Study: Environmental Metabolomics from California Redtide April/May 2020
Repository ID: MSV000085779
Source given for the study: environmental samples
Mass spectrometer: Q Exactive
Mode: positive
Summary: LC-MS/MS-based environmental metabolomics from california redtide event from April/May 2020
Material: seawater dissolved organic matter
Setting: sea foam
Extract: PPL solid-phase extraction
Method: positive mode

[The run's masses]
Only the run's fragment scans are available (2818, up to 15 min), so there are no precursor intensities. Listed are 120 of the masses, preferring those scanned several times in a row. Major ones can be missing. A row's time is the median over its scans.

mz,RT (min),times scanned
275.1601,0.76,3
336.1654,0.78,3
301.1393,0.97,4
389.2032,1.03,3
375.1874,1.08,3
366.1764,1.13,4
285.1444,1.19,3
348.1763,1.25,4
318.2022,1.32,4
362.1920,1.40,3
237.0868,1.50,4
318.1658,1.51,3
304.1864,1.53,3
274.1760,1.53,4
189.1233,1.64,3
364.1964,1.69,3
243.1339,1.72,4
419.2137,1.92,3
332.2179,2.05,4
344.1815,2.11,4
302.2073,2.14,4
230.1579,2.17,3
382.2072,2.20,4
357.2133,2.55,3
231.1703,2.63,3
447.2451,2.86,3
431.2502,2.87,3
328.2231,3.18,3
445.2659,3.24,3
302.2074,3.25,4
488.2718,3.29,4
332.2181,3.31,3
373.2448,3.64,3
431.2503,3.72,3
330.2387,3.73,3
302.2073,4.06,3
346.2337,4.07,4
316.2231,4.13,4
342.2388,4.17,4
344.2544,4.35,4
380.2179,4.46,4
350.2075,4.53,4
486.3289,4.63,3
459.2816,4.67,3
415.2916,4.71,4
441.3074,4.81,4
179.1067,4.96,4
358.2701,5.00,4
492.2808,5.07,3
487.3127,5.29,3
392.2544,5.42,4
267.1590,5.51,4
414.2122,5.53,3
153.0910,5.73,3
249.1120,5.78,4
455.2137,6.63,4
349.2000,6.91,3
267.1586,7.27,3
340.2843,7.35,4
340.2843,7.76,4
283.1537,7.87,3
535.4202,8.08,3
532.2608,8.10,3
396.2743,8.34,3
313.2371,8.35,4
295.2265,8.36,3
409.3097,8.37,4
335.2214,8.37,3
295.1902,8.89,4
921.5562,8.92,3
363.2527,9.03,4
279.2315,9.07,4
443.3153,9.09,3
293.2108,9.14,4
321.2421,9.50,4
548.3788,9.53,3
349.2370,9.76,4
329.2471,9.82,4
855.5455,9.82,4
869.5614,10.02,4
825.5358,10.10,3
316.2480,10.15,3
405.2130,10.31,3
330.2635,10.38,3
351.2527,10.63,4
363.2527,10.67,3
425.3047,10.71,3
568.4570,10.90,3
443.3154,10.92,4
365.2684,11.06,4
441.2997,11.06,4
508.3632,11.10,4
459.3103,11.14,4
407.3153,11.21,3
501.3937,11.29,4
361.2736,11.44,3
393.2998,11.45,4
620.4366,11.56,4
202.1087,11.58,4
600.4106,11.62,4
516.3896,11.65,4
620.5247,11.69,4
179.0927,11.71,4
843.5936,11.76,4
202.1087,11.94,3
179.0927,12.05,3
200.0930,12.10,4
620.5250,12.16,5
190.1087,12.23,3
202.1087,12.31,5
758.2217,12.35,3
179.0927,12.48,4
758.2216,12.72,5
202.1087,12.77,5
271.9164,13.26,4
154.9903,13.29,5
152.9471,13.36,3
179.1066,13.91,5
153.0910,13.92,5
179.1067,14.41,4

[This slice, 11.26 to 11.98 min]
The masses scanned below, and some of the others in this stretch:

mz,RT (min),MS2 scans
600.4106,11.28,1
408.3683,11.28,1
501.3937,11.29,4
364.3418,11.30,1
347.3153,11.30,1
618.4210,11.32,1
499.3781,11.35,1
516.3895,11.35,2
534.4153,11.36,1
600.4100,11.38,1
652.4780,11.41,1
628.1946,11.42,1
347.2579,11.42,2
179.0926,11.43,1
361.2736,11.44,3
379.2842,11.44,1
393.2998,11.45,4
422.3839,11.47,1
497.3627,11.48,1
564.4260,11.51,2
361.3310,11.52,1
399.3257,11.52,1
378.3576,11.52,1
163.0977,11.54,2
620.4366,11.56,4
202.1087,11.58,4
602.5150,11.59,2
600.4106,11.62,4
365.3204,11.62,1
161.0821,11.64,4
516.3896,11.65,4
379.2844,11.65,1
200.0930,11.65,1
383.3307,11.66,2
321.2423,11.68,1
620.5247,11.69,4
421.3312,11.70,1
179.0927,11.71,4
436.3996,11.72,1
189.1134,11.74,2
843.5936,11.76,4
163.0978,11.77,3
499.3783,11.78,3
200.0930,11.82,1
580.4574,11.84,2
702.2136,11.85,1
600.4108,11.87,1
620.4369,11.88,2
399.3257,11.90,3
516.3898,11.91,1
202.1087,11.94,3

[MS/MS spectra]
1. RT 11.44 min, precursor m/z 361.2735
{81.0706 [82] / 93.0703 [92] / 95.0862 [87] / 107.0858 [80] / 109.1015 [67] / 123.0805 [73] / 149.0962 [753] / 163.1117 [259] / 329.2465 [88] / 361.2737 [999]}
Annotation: The ion is C23H37O3+.
Peak formulas, by exact mass: 361.2737 = precursor; 163.1117 = C11H15O+; 149.0962 = C10H13O+; 109.1015 = C8H13+; 107.0858 = C8H11+; 95.0862 = C7H11+; 93.0703 = C7H9+; 81.0706 = C6H9+

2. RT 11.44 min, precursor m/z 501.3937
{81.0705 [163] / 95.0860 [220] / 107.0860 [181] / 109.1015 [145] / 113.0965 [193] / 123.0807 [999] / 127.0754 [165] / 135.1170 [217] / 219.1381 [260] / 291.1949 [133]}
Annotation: The ion is C32H53O4+. Likely class: Prenol lipids.
Peak formulas, by exact mass: 291.1949 = C18H27O3+; 219.1381 = C14H19O2+; 135.1170 = C10H15+; 127.0754 = C7H11O2+; 113.0965 = C7H13O+; 109.1015 = C8H13+; 107.0860 = C8H11+; 95.0860 = C7H11+; 81.0705 = C6H9+

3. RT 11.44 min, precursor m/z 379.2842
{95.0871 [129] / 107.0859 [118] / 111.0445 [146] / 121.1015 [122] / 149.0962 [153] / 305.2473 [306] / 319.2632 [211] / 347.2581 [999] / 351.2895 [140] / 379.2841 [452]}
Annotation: The ion is C23H39O4+.
Peak formulas, by exact mass: 379.2841 = precursor; 351.2895 = C22H39O3+ (CO lost); 347.2581 = C22H35O3+ (CH4O lost); 319.2632 = C21H35O2+ (C2H4O2 lost); 305.2473 = C20H33O2+ (C3H6O2 lost); 149.0962 = C10H13O+; 111.0445 = C6H7O2+; 107.0859 = C8H11+

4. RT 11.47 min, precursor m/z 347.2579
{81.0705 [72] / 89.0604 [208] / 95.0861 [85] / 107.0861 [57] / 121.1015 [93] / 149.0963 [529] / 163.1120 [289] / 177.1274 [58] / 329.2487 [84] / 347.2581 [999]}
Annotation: The ion is C22H35O3+.
Peak formulas, by exact mass: 347.2581 = precursor; 329.2487 = C22H33O2+ (H2O lost); 177.1274 = C12H17O+; 163.1120 = C11H15O+; 149.0963 = C10H13O+; 107.0861 = C8H11+; 95.0861 = C7H11+; 81.0705 = C6H9+

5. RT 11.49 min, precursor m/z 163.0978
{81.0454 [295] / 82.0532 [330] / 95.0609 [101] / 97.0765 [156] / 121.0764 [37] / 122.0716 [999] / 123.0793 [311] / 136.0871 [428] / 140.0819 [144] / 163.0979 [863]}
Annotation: The ion is C8H11N4+.
Peak formulas, by exact mass: 163.0979 = precursor; 136.0871 = C7H10N3+ (HCN lost); 122.0716 = C6H8N3+ (C2H3N lost); 97.0765 = C5H9N2+ (C3H2N2 lost); 95.0609 = C5H7N2+ (C3H4N2 lost); 81.0454 = C4H5N2+ (C4H6N2 lost)

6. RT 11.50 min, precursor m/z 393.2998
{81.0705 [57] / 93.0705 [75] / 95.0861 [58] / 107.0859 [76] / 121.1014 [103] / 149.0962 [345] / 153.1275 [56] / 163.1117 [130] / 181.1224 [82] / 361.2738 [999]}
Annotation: The ion is C24H41O4+.
Peak formulas, by exact mass: 361.2738 = C23H37O3+ (CH4O lost); 181.1224 = C11H17O2+; 163.1117 = C11H15O+; 153.1275 = C10H17O+; 149.0962 = C10H13O+; 107.0859 = C8H11+; 95.0861 = C7H11+; 93.0705 = C7H9+; 81.0705 = C6H9+

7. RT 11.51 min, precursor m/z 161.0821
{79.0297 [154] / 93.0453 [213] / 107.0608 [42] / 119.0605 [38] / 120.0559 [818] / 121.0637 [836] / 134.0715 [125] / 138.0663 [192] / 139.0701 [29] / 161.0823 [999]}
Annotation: The ion is C8H9N4+.
Peak formulas, by exact mass: 161.0823 = precursor; 134.0715 = C7H8N3+ (HCN lost); 121.0637 = C6H7N3+•; 120.0559 = C6H6N3+ (C2H3N lost); 119.0605 = C7H7N2+ (CH2N2 lost); 107.0608 = C6H7N2+ (C2H2N2 lost); 93.0453 = C5H5N2+ (C3H4N2 lost); 79.0297 = C4H3N2+ (C4H6N2 lost)

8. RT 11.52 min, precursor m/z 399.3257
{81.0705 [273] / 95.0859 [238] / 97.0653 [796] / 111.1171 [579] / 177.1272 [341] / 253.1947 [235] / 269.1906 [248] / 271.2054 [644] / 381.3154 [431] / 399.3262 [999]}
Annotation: The ion is C27H43O2+.
Peak formulas, by exact mass: 399.3262 = precursor; 381.3154 = C27H41O+ (H2O lost); 271.2054 = C19H27O+; 269.1906 = C19H25O+; 253.1947 = C19H25+; 177.1272 = C12H17O+; 111.1171 = C8H15+; 97.0653 = C6H9O+; 95.0859 = C7H11+; 81.0705 = C6H9+

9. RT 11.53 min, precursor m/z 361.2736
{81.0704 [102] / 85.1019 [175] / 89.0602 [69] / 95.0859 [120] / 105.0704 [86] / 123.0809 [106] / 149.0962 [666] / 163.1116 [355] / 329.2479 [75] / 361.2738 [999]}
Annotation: The ion is C23H37O3+.
Peak formulas, by exact mass: 361.2738 = precursor; 329.2479 = C22H33O2+ (CH4O lost); 163.1116 = C11H15O+; 149.0962 = C10H13O+; 105.0704 = C8H9+; 95.0859 = C7H11+; 85.1019 = C6H13+; 81.0704 = C6H9+

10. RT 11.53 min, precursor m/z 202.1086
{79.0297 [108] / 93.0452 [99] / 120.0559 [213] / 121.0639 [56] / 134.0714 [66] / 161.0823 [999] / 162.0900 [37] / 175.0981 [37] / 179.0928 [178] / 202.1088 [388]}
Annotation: The ion is C10H12N5+.
Peak formulas, by exact mass: 202.1088 = precursor; 161.0823 = C8H9N4+ (C2H3N lost); 134.0714 = C7H8N3+ (C3H4N2 lost); 120.0559 = C6H6N3+ (C4H6N2 lost); 93.0452 = C5H5N2+; 79.0297 = C4H3N2+

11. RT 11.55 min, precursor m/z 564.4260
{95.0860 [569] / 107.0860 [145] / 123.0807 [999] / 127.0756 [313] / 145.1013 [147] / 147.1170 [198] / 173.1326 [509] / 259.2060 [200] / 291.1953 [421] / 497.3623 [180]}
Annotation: The ion is C33H58NO6+.
Peak formulas, by exact mass: 497.3623 = C32H49O4+; 291.1953 = C18H27O3+; 259.2060 = C18H27O+; 173.1326 = C13H17+; 147.1170 = C11H15+; 127.0756 = C7H11O2+; 107.0860 = C8H11+; 95.0860 = C7H11+

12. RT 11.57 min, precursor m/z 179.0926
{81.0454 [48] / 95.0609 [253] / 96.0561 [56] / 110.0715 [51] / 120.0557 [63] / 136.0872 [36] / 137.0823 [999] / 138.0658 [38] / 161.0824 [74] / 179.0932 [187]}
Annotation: The ion is C8H11N4O+.
Peak formulas, by exact mass: 179.0932 = precursor; 161.0824 = C8H9N4+ (H2O lost); 137.0823 = C6H9N4+ (C2H2O lost); 120.0557 = C6H6N3+ (C2H5NO lost); 110.0715 = C5H8N3+ (C3H3NO lost); 96.0561 = C4H6N3+ (C4H5NO lost); 95.0609 = C5H7N2+ (C3H4N2O lost); 81.0454 = C4H5N2+ (C4H6N2O lost)

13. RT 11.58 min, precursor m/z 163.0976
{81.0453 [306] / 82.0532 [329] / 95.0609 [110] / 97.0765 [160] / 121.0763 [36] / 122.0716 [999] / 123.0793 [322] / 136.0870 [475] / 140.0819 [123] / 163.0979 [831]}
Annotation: The ion is C8H11N4+.
Peak formulas, by exact mass: 163.0979 = precursor; 136.0870 = C7H10N3+ (HCN lost); 122.0716 = C6H8N3+ (C2H3N lost); 97.0765 = C5H9N2+ (C3H2N2 lost); 95.0609 = C5H7N2+ (C3H4N2 lost); 81.0453 = C4H5N2+ (C4H6N2 lost)

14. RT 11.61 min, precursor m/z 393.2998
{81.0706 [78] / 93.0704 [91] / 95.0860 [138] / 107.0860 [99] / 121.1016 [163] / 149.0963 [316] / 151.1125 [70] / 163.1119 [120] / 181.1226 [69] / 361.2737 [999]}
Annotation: The ion is C24H41O4+.
Peak formulas, by exact mass: 361.2737 = C23H37O3+ (CH4O lost); 181.1226 = C11H17O2+; 163.1119 = C11H15O+; 151.1125 = C10H15O+; 149.0963 = C10H13O+; 107.0860 = C8H11+; 95.0860 = C7H11+; 93.0704 = C7H9+; 81.0706 = C6H9+

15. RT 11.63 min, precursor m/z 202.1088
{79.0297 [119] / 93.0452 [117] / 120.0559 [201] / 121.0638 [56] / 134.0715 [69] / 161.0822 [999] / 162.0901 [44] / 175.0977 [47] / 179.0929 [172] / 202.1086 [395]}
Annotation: The ion is C10H12N5+.
Peak formulas, by exact mass: 202.1086 = precursor; 175.0977 = C9H11N4+ (HCN lost); 161.0822 = C8H9N4+ (C2H3N lost); 134.0715 = C7H8N3+ (C3H4N2 lost); 120.0559 = C6H6N3+ (C4H6N2 lost); 93.0452 = C5H5N2+; 79.0297 = C4H3N2+

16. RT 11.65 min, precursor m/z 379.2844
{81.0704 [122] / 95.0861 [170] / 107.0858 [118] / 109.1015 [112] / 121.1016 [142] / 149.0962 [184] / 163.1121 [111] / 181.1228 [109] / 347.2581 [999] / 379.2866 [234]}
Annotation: The ion is C23H39O4+.
Peak formulas, by exact mass: 379.2866 = precursor; 347.2581 = C22H35O3+ (CH4O lost); 181.1228 = C11H17O2+; 163.1121 = C11H15O+; 149.0962 = C10H13O+; 109.1015 = C8H13+; 107.0858 = C8H11+; 95.0861 = C7H11+; 81.0704 = C6H9+

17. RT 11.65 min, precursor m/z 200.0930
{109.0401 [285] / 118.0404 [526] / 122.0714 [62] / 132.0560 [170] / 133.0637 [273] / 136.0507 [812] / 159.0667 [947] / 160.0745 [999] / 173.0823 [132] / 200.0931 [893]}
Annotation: The ion is C10H10N5+.
Peak formulas, by exact mass: 200.0931 = precursor; 173.0823 = C9H9N4+ (HCN lost); 160.0745 = C8H8N4+•; 159.0667 = C8H7N4+ (C2H3N lost); 133.0637 = C7H7N3+•; 132.0560 = C7H6N3+ (C3H4N2 lost); 122.0714 = C6H8N3+ (C4H2N2 lost); 118.0404 = C6H4N3+ (C4H6N2 lost)

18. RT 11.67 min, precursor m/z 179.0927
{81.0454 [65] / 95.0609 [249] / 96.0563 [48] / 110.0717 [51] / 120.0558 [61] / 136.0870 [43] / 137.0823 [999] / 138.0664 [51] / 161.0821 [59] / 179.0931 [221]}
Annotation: The ion is C8H11N4O+.
Peak formulas, by exact mass: 179.0931 = precursor; 161.0821 = C8H9N4+ (H2O lost); 138.0664 = C6H8N3O+ (C2H3N lost); 137.0823 = C6H9N4+ (C2H2O lost); 136.0870 = C7H10N3+ (HNCO lost); 120.0558 = C6H6N3+ (C2H5NO lost); 110.0717 = C5H8N3+ (C3H3NO lost); 96.0563 = C4H6N3+ (C4H5NO lost); 95.0609 = C5H7N2+ (C3H4N2O lost); 81.0454 = C4H5N2+ (C4H6N2O lost)

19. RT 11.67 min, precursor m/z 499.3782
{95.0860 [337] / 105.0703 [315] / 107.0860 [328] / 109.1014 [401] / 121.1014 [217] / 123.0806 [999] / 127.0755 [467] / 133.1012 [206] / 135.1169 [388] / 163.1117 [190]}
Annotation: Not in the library, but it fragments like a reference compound (CC(=CCCC(C)C1CCC2(C)C3=CCC4C(C)(C)C(=O)CCC4(C)C3CCC12C)C(=O)O) offset by +44.0262 = +C2H4O. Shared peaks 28, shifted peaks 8. Ion C32H51O4+, neutral C32H50O4. The scaffold is a hypothesis.
Peak formulas, by exact mass: 163.1117 = C11H15O+; 135.1169 = C10H15+; 109.1014 = C8H13+; 107.0860 = C8H11+; 105.0703 = C8H9+; 95.0860 = C7H11+

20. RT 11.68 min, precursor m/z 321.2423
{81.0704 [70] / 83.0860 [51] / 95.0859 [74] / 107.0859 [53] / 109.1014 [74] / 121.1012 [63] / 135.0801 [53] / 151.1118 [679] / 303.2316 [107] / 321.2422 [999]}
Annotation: C20H33O3+; most likely C20H32O3 as [M+H]+. No structure assigned.
Possible structures for C20H32O3 [M+H]+ (probability): 11-(3,4-dimethyl-5-propylfuran-2-yl)undec-10-enoic acid, CCCc1oc(C=CCCCCCCCCC(=O)O)c(C)c1C: 19%; 6-Oxocativic acid, CC1=CC(=O)C2C(C)(C)CCCC2(C)C1CCC(C)CC(=O)O: 16%; other: 65%
Peak formulas, by exact mass: 321.2422 = precursor; 303.2316 = C20H31O2+ (H2O lost); 151.1118 = C10H15O+; 135.0801 = C9H11O+; 109.1014 = C8H13+; 107.0859 = C8H11+; 95.0859 = C7H11+; 83.0860 = C6H11+; 81.0704 = C6H9+

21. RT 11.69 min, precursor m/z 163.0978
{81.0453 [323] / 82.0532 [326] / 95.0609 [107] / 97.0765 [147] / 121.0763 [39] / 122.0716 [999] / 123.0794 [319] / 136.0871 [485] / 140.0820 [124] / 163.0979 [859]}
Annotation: The ion is C8H11N4+.
Peak formulas, by exact mass: 163.0979 = precursor; 136.0871 = C7H10N3+ (HCN lost); 122.0716 = C6H8N3+ (C2H3N lost); 97.0765 = C5H9N2+ (C3H2N2 lost); 95.0609 = C5H7N2+ (C3H4N2 lost); 81.0453 = C4H5N2+ (C4H6N2 lost)

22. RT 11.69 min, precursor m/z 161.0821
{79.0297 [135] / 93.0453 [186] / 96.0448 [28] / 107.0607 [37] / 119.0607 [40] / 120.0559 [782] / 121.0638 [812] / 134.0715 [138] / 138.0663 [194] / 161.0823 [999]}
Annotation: The ion is C8H9N4+.
Peak formulas, by exact mass: 161.0823 = precursor; 134.0715 = C7H8N3+ (HCN lost); 121.0638 = C6H7N3+•; 120.0559 = C6H6N3+ (C2H3N lost); 119.0607 = C7H7N2+ (CH2N2 lost); 107.0607 = C6H7N2+ (C2H2N2 lost); 93.0453 = C5H5N2+ (C3H4N2 lost); 79.0297 = C4H3N2+ (C4H6N2 lost)

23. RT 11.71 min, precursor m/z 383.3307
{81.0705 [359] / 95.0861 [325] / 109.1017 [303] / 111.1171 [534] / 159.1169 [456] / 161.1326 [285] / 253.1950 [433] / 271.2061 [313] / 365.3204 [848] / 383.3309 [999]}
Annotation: The ion is C27H43O+. Likely class: Steroids and steroid derivatives.
Possible structures (probability): 7-dehydrodesmosterol, CC(C)=CCCC(C)C1CCC2C3=CC=C4CC(O)CCC4(C)C3CCC21C as [M+H]+: 10%; 7alpha,25-dihydroxycholesterol, CC(CCCC(C)(C)O)C1CCC2C3C(O)C=C4CC(O)CCC4(C)C3CCC12C as [M+H-2H2O]+: 6%; other: 84%
Peak formulas, by exact mass: 383.3309 = precursor; 365.3204 = C27H41+ (H2O lost); 271.2061 = C19H27O+; 253.1950 = C19H25+; 161.1326 = C12H17+; 159.1169 = C12H15+; 111.1171 = C8H15+; 109.1017 = C8H13+; 95.0861 = C7H11+; 81.0705 = C6H9+

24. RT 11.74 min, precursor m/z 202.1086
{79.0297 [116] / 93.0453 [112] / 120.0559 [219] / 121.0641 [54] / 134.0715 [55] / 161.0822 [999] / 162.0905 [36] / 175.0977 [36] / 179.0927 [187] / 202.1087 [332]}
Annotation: The ion is C10H12N5+.
Peak formulas, by exact mass: 202.1087 = precursor; 161.0822 = C8H9N4+ (C2H3N lost); 134.0715 = C7H8N3+ (C3H4N2 lost); 120.0559 = C6H6N3+ (C4H6N2 lost); 93.0453 = C5H5N2+; 79.0297 = C4H3N2+

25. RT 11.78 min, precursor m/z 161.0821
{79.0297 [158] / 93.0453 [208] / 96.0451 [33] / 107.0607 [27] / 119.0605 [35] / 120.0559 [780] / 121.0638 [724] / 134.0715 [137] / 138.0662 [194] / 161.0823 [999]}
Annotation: The ion is C8H9N4+.
Peak formulas, by exact mass: 161.0823 = precursor; 134.0715 = C7H8N3+ (HCN lost); 121.0638 = C6H7N3+•; 120.0559 = C6H6N3+ (C2H3N lost); 119.0605 = C7H7N2+ (CH2N2 lost); 93.0453 = C5H5N2+ (C3H4N2 lost); 79.0297 = C4H3N2+ (C4H6N2 lost)

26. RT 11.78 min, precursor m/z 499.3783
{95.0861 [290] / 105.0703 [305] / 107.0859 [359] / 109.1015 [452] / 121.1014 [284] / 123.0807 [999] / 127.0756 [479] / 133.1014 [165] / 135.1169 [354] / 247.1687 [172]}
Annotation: The ion is C32H51O4+.
Peak formulas, by exact mass: 247.1687 = C16H23O2+; 135.1169 = C10H15+; 127.0756 = C7H11O2+; 109.1015 = C8H13+; 107.0859 = C8H11+; 105.0703 = C8H9+; 95.0861 = C7H11+

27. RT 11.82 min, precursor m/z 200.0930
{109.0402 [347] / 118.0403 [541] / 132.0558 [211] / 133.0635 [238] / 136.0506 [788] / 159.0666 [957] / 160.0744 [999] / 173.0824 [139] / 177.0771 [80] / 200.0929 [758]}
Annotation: The ion is C10H10N5+.
Peak formulas, by exact mass: 200.0929 = precursor; 173.0824 = C9H9N4+ (HCN lost); 160.0744 = C8H8N4+•; 159.0666 = C8H7N4+ (C2H3N lost); 133.0635 = C7H7N3+•; 132.0558 = C7H6N3+ (C3H4N2 lost); 118.0403 = C6H4N3+ (C4H6N2 lost)

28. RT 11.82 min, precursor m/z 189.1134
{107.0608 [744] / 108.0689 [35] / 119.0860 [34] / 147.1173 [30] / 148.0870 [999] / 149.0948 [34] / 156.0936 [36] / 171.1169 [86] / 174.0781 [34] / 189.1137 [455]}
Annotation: The ion is C10H13N4+.
Peak formulas, by exact mass: 189.1137 = precursor; 148.0870 = C8H10N3+ (C2H3N lost); 107.0608 = C6H7N2+ (C4H6N2 lost)

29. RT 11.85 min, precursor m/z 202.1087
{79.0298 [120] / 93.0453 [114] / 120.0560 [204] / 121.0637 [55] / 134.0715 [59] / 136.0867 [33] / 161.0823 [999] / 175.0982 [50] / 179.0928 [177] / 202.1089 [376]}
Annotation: The ion is C10H12N5+.
Peak formulas, by exact mass: 202.1089 = precursor; 175.0982 = C9H11N4+ (HCN lost); 161.0823 = C8H9N4+ (C2H3N lost); 134.0715 = C7H8N3+ (C3H4N2 lost); 120.0560 = C6H6N3+ (C4H6N2 lost); 93.0453 = C5H5N2+; 79.0298 = C4H3N2+

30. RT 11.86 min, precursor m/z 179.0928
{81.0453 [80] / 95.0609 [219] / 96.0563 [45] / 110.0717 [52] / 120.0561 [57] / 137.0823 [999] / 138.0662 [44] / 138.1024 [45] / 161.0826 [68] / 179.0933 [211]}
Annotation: The ion is C8H11N4O+.
Peak formulas, by exact mass: 179.0933 = precursor; 161.0826 = C8H9N4+ (H2O lost); 138.0662 = C6H8N3O+ (C2H3N lost); 137.0823 = C6H9N4+ (C2H2O lost); 120.0561 = C6H6N3+ (C2H5NO lost); 110.0717 = C5H8N3+ (C3H3NO lost); 96.0563 = C4H6N3+ (C4H5NO lost); 95.0609 = C5H7N2+ (C3H4N2O lost); 81.0453 = C4H5N2+ (C4H6N2O lost)

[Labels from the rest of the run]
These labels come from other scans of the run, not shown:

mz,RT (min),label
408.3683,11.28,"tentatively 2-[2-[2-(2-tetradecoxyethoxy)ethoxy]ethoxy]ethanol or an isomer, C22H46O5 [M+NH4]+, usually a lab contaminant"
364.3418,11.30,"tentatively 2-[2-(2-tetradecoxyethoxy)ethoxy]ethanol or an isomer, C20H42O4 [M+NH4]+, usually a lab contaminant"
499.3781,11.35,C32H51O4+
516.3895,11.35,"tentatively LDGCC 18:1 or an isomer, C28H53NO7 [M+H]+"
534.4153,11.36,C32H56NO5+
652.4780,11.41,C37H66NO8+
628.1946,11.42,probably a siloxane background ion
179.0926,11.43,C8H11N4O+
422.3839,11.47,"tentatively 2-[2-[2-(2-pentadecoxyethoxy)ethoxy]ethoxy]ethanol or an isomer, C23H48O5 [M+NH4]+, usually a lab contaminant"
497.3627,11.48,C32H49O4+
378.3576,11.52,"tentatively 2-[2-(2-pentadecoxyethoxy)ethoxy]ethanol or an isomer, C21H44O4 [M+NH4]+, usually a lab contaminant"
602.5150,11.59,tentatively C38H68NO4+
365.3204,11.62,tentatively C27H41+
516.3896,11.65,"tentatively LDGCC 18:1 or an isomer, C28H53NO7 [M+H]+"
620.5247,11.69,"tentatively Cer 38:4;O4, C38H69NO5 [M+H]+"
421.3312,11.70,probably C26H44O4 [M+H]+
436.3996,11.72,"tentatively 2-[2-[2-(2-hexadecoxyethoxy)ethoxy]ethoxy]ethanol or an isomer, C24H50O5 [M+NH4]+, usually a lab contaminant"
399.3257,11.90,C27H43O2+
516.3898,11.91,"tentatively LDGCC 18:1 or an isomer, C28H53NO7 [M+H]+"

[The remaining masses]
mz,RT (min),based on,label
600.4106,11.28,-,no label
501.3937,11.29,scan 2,C32H53O4+
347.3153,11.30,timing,"probably [M+H]+ of the molecule that gives 364.3418 (tentatively 2-[2-(2-tetradecoxyethoxy)ethoxy]ethanol or an isomer), usually a lab contaminant"
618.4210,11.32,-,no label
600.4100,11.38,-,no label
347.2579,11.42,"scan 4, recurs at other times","C22H35O3+ (perhaps background, or a peak's tail)"
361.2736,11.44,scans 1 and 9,C23H37O3+
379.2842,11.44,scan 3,C23H39O4+
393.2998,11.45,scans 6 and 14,C24H41O4+
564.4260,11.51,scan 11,C33H58NO6+
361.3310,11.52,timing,"probably [M+H]+ of the molecule that gives 378.3576 (tentatively 2-[2-(2-pentadecoxyethoxy)ethoxy]ethanol or an isomer), usually a lab contaminant"
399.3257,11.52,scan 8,C27H43O2+
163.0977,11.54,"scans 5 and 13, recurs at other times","C8H11N4+ (perhaps background, or a peak's tail)"
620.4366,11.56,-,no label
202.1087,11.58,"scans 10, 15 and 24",C10H12N5+
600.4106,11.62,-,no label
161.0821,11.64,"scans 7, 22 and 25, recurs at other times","C8H9N4+ (perhaps background, or a peak's tail)"
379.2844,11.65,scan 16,C23H39O4+
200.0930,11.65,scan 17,C10H10N5+
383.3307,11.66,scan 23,C27H43O+
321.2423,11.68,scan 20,probably C20H32O3 [M+H]+
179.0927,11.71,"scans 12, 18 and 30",C8H11N4O+
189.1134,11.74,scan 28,C10H13N4+
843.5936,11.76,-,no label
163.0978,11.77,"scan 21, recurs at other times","C8H11N4+ (perhaps background, or a peak's tail)"
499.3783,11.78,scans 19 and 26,C32H51O4+
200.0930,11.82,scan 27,C10H10N5+
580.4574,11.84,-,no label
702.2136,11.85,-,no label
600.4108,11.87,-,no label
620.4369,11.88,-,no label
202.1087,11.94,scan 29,C10H12N5+

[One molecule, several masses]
- At 11.30 min, 2 masses probably come from one molecule, tentatively 2-[2-(2-tetradecoxyethoxy)ethoxy]ethanol or an isomer (C20H42O4), usually a lab contaminant: 364.3418 [M+NH4]+ and 347.3153 [M+H]+.
- At 11.52 min, 2 masses probably come from one molecule, tentatively 2-[2-(2-pentadecoxyethoxy)ethoxy]ethanol or an isomer (C21H44O4), usually a lab contaminant: 378.3576 [M+NH4]+ and 361.3310 [M+H]+.